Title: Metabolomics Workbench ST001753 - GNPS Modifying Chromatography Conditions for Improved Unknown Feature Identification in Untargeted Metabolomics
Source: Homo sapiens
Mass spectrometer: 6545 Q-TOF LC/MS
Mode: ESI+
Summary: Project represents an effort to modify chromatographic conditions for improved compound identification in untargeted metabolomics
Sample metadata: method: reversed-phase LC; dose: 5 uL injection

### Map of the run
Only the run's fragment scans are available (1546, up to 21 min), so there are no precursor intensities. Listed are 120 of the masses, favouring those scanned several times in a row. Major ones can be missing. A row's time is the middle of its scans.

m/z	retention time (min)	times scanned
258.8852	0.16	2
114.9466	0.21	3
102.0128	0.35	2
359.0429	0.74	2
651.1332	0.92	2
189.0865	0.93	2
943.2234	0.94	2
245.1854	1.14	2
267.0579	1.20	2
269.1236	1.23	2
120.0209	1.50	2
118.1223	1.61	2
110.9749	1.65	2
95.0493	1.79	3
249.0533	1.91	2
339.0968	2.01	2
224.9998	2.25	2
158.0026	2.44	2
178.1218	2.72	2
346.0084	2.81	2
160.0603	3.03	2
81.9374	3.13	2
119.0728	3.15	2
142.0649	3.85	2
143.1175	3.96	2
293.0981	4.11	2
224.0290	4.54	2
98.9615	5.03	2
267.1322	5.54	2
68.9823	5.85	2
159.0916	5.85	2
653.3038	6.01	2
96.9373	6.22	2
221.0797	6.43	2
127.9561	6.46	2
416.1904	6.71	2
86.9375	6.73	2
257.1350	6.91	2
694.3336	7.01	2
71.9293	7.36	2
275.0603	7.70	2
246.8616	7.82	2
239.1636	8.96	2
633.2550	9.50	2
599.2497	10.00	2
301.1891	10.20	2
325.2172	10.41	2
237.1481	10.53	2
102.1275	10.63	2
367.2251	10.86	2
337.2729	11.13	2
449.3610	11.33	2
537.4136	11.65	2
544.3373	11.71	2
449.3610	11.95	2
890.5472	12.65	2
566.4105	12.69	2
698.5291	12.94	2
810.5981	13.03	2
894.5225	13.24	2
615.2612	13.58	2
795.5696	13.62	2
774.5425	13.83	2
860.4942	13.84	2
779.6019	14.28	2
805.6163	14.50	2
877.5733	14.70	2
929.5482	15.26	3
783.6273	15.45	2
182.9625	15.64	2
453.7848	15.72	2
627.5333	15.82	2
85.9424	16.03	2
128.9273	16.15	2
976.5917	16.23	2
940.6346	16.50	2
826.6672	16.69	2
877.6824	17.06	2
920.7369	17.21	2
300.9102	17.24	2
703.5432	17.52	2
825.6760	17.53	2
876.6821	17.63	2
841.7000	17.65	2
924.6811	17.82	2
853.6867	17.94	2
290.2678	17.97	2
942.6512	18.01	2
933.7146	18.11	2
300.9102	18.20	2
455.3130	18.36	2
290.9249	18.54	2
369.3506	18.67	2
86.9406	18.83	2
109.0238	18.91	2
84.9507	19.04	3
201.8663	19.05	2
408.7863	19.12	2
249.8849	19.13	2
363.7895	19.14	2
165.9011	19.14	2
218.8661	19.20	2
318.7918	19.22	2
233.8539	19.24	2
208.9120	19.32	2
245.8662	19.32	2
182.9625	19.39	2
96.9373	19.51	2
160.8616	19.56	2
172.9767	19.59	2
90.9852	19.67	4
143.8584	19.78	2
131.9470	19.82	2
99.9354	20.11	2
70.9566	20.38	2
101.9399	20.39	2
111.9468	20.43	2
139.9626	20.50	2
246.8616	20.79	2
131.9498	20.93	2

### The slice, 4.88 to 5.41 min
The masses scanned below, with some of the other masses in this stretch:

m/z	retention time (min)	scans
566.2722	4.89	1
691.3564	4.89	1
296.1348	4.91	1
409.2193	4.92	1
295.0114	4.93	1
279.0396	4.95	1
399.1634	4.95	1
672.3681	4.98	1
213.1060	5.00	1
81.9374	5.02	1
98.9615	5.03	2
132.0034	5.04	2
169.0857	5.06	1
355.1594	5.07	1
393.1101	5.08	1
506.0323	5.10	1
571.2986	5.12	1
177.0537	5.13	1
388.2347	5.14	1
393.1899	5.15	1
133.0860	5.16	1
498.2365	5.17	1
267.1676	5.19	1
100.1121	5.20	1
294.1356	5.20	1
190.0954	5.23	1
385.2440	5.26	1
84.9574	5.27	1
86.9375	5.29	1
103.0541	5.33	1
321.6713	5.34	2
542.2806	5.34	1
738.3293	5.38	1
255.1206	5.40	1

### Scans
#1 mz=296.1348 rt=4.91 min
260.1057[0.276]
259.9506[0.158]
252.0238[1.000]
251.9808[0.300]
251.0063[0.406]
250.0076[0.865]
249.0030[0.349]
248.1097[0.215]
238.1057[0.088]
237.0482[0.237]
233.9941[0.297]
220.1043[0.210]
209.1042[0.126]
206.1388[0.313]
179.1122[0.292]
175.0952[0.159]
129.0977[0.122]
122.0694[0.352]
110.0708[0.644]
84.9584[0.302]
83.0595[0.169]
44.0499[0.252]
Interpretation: Small ions: 83.0595 C4H7N2+, 44.0499 C2H6N+. Formula: undetermined. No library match.

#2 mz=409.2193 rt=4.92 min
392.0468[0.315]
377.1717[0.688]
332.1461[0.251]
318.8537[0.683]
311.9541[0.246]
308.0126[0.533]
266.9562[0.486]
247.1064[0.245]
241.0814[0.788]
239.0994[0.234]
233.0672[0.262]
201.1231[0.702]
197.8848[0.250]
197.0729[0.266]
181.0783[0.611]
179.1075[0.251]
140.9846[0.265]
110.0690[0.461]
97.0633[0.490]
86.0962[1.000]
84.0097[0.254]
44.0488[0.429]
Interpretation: Small ions: 86.0962 C5H12N+, 44.0488 C2H6N+. Formula: undetermined. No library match.

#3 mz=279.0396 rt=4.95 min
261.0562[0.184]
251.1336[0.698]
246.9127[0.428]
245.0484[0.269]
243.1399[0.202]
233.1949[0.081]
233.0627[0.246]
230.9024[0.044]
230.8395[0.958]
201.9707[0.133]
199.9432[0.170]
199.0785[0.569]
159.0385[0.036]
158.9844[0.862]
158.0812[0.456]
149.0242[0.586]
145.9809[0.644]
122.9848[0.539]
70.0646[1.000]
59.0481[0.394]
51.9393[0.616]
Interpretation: Small ions: 70.0646 C4H8N+, 59.0481 C3H7O+. Formula: undetermined. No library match.

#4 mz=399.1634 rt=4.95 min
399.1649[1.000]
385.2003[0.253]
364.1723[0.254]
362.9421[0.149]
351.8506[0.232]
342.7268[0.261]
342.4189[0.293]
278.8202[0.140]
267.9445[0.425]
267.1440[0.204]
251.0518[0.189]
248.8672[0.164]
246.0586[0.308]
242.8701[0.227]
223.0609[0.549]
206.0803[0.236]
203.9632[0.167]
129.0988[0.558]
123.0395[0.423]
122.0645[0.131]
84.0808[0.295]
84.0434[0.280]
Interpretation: Best ion formula, uncertain: C18H24N4NaO5+.

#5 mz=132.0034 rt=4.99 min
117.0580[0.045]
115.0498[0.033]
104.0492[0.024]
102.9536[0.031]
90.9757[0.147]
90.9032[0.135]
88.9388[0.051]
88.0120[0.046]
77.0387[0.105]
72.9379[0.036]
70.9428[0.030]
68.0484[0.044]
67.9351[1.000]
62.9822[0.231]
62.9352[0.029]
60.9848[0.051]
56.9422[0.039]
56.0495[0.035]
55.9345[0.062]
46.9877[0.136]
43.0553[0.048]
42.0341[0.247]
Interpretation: Reads as inorganic or metal-containing ion.

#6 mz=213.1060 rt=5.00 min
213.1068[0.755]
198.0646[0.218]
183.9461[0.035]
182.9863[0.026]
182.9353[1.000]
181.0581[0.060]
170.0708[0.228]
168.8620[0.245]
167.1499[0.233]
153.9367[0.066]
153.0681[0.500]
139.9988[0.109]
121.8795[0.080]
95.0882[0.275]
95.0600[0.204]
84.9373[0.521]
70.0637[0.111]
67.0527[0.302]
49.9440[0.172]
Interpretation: Small ions: 95.0600 C5H7N2+, 70.0637 C4H8N+. Formula: undetermined. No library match.

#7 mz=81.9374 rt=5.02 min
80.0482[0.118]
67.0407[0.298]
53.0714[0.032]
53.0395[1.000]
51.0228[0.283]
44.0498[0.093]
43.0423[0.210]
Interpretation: Formula: undetermined. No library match.

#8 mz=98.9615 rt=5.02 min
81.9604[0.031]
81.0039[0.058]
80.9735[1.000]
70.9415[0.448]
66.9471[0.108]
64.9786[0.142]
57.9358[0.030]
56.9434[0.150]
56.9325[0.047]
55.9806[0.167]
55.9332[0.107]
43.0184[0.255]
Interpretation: Reads as inorganic or metal-containing ion.

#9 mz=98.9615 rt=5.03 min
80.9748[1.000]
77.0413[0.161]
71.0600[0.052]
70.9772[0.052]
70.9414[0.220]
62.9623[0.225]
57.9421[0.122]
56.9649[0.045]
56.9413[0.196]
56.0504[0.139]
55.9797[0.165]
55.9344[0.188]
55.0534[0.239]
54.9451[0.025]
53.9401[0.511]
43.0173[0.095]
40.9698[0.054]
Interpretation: Reads as inorganic or metal-containing ion.

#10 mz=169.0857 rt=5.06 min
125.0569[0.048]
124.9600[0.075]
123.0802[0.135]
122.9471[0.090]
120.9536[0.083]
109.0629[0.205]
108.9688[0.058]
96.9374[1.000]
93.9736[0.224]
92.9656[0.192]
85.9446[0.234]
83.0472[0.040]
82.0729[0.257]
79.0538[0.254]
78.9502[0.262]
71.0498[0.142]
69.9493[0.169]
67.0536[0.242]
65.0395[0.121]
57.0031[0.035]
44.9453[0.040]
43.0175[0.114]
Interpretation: Ion C9H13O3+, likely [M+H]+ of C9H12O3; structure open. Much of the strong signal is not assigned to this ion.

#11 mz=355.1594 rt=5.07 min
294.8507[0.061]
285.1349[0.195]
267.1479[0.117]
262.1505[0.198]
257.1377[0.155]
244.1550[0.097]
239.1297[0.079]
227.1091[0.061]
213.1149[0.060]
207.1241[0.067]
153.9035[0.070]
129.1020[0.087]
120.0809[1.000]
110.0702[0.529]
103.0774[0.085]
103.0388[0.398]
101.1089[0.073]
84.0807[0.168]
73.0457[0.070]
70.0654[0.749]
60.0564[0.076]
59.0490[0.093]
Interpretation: Small ions: 120.0809 C8H10N+, 103.0388 C4H7O3+, 84.0807 C5H10N+, 70.0654 C4H8N+, 59.0490 C3H7O+. Formula: undetermined. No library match.

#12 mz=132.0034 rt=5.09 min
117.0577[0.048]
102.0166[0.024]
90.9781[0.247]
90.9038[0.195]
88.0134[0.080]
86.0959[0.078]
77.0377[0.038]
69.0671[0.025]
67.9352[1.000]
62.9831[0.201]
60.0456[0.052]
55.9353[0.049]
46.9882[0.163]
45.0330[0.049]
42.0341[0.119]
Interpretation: Reads as inorganic or metal-containing ion.

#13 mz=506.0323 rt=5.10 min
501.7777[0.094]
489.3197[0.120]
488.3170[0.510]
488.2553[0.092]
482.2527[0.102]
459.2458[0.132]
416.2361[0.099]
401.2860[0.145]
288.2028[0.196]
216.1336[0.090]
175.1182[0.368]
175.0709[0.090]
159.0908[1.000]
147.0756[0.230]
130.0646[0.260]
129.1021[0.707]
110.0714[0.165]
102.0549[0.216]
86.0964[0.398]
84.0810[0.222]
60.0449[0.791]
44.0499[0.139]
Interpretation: Small ions: 130.0646 C9H8N+, 129.1021 C6H13N2O+, 102.0549 C4H8NO2+, 86.0964 C5H12N+, 84.0810 C5H10N+, 60.0449 C2H6NO+, 44.0499 C2H6N+. Formula: undetermined. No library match.

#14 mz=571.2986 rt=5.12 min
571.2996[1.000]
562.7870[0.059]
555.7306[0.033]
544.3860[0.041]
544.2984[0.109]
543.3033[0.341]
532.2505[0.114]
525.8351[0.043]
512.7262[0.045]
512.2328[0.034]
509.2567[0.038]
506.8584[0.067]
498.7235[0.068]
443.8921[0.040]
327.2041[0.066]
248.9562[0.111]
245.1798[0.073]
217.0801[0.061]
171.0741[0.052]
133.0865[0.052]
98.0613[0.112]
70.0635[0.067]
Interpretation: Small ions: 70.0635 C4H8N+. Formula: undetermined. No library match.

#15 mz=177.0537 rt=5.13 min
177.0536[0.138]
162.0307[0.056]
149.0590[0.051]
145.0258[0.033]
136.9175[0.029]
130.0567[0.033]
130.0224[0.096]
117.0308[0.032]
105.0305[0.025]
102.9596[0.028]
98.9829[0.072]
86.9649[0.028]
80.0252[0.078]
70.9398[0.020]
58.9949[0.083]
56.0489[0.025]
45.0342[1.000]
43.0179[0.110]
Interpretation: Formula candidates: C10H9O3+ 0.85. Assuming C10H9O3+: fragment formulas: 149.0590 C9H9O2+, 45.0342 C2H5O+, 43.0179 C2H3O+. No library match.

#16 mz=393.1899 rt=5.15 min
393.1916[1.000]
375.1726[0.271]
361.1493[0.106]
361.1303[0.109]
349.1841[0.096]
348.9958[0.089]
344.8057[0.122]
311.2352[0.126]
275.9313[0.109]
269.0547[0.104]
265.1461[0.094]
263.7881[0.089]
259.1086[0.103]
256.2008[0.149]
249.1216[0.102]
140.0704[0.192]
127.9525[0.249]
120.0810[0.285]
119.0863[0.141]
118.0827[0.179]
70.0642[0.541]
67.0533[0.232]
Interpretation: Small ions: 140.0704 C7H10NO2+, 120.0810 C8H10N+, 70.0642 C4H8N+. Formula: undetermined. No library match.

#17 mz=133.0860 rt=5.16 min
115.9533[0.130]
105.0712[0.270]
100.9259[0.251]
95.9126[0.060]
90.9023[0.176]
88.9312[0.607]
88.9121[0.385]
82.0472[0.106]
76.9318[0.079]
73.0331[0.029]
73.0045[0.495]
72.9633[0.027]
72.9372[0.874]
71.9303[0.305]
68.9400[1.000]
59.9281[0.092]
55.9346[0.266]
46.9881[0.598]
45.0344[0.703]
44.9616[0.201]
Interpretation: Best ion formula, uncertain: C6H13O3+. Much of the strong signal is not assigned to this ion.

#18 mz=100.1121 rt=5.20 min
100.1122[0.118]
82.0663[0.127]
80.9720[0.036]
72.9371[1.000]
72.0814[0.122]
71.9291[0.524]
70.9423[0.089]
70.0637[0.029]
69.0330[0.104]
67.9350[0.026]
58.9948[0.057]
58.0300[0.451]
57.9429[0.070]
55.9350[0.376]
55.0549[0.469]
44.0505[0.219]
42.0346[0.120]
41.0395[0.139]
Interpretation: Ion C6H14N+, likely [M+H]+ of C6H13N; structure open. Much of the strong signal is not assigned to this ion.

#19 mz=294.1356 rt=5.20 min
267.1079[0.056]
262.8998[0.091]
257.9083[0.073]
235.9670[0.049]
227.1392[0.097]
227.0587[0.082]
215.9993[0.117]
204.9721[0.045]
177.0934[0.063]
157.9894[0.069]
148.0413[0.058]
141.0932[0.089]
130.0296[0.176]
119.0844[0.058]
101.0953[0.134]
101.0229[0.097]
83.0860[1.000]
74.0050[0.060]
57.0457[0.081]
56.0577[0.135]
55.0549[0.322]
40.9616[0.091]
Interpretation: Small ions: 119.0844 C9H11+, 101.0229 C4H5O3+, 83.0860 C6H11+, 55.0549 C4H7+. Formula: undetermined. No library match.

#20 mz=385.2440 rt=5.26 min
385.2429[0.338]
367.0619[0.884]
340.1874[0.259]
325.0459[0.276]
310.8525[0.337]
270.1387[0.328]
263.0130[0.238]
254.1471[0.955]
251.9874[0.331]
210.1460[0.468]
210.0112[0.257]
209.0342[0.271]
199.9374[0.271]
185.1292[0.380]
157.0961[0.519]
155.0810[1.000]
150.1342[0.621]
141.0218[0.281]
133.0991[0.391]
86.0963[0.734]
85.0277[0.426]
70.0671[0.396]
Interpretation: Best ion formula, uncertain: C18H33N4O5+. This spectrum alone may not be enough to confirm it.

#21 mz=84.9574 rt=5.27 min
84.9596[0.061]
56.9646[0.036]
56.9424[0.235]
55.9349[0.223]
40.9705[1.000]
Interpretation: Reads as inorganic or metal-containing ion.

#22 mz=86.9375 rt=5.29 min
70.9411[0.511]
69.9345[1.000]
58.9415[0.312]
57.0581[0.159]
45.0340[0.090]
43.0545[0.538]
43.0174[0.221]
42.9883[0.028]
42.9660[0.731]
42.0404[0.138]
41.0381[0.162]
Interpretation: Mass differences fit CO to 58.9415. Formula: undetermined. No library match.

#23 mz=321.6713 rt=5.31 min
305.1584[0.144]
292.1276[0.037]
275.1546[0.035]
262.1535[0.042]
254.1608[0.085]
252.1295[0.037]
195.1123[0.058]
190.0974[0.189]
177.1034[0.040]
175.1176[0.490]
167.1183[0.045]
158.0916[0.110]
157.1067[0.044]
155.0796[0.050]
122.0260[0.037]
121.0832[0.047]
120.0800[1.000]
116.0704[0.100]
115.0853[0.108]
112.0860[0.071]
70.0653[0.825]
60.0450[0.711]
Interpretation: Small ions: 120.0800 C8H10N+, 116.0704 C5H10NO2+, 115.0853 C5H11N2O+, 70.0653 C4H8N+, 60.0450 C2H6NO+. Formula: undetermined. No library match.

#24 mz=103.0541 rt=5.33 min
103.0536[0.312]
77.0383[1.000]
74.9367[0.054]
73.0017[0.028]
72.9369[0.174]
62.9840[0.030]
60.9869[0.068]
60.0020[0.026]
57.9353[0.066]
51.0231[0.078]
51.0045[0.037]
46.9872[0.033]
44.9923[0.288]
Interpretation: Best ion formula, uncertain: C8H7+. Another ion of the same compound would help confirm this.
Assigned peaks: 51.0231 C4H3+ (loss of C4H4); 77.0383 C6H5+ (loss of C2H2); 103.0536 C8H7+ precursor

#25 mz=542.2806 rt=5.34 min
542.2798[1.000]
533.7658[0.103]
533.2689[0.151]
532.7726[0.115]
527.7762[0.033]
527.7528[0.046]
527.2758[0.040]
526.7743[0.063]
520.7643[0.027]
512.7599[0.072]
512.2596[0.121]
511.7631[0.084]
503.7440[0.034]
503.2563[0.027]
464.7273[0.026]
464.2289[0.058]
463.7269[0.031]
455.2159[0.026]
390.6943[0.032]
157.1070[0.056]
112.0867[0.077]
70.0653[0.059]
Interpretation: Mass differences fit C6H6 to 464.2289. Small ions: 70.0653 C4H8N+. Formula: undetermined. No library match.

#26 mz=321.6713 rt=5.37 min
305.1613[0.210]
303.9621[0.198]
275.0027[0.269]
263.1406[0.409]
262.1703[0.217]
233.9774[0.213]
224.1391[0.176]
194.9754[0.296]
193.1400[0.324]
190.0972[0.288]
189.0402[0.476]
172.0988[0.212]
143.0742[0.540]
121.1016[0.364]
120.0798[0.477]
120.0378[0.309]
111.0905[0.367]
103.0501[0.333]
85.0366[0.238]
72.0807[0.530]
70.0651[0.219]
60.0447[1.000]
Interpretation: Small ions: 121.1016 C9H13+, 120.0798 C8H10N+, 111.0905 C6H11N2+, 72.0807 C4H10N+, 70.0651 C4H8N+, 60.0447 C2H6NO+. Formula: undetermined. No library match.

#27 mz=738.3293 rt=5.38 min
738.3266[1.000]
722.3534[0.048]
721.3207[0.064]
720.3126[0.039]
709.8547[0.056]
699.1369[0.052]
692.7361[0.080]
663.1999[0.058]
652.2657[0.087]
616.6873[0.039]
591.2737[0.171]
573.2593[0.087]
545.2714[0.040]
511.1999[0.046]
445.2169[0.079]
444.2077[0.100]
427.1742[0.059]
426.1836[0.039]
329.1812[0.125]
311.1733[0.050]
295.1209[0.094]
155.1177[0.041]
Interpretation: Mass differences fit H2O to 720.3126. Small ions: 155.1177 C8H15N2O+. Formula: undetermined. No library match.

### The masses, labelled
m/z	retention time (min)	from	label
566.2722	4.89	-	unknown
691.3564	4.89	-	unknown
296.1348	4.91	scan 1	unknown
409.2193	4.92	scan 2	unknown
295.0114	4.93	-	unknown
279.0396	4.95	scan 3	unknown
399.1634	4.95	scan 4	tentatively C18H24N4NaO5+
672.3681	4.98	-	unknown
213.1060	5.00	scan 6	unknown
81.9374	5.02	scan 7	unknown
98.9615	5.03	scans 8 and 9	probably an inorganic or metal-containing ion
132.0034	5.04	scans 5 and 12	probably an inorganic or metal-containing ion
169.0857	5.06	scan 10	probably C9H12O3 [M+H]+ (the spectrum may be mixed)
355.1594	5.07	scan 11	unknown
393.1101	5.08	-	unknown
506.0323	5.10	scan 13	unknown
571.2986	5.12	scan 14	unknown
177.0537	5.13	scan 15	unknown
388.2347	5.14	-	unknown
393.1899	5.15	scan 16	unknown
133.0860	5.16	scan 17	tentatively C6H13O3+ (the spectrum may be mixed)
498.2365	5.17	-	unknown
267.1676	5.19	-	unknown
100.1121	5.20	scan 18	probably C6H13N [M+H]+ (the spectrum may be mixed)
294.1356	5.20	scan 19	unknown
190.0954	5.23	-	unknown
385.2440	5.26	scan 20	tentatively C18H33N4O5+
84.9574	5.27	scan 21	probably an inorganic or metal-containing ion
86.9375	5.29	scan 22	unknown
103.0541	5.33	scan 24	tentatively C8H7+
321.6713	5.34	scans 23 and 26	unknown
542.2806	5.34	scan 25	unknown
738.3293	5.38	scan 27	unknown
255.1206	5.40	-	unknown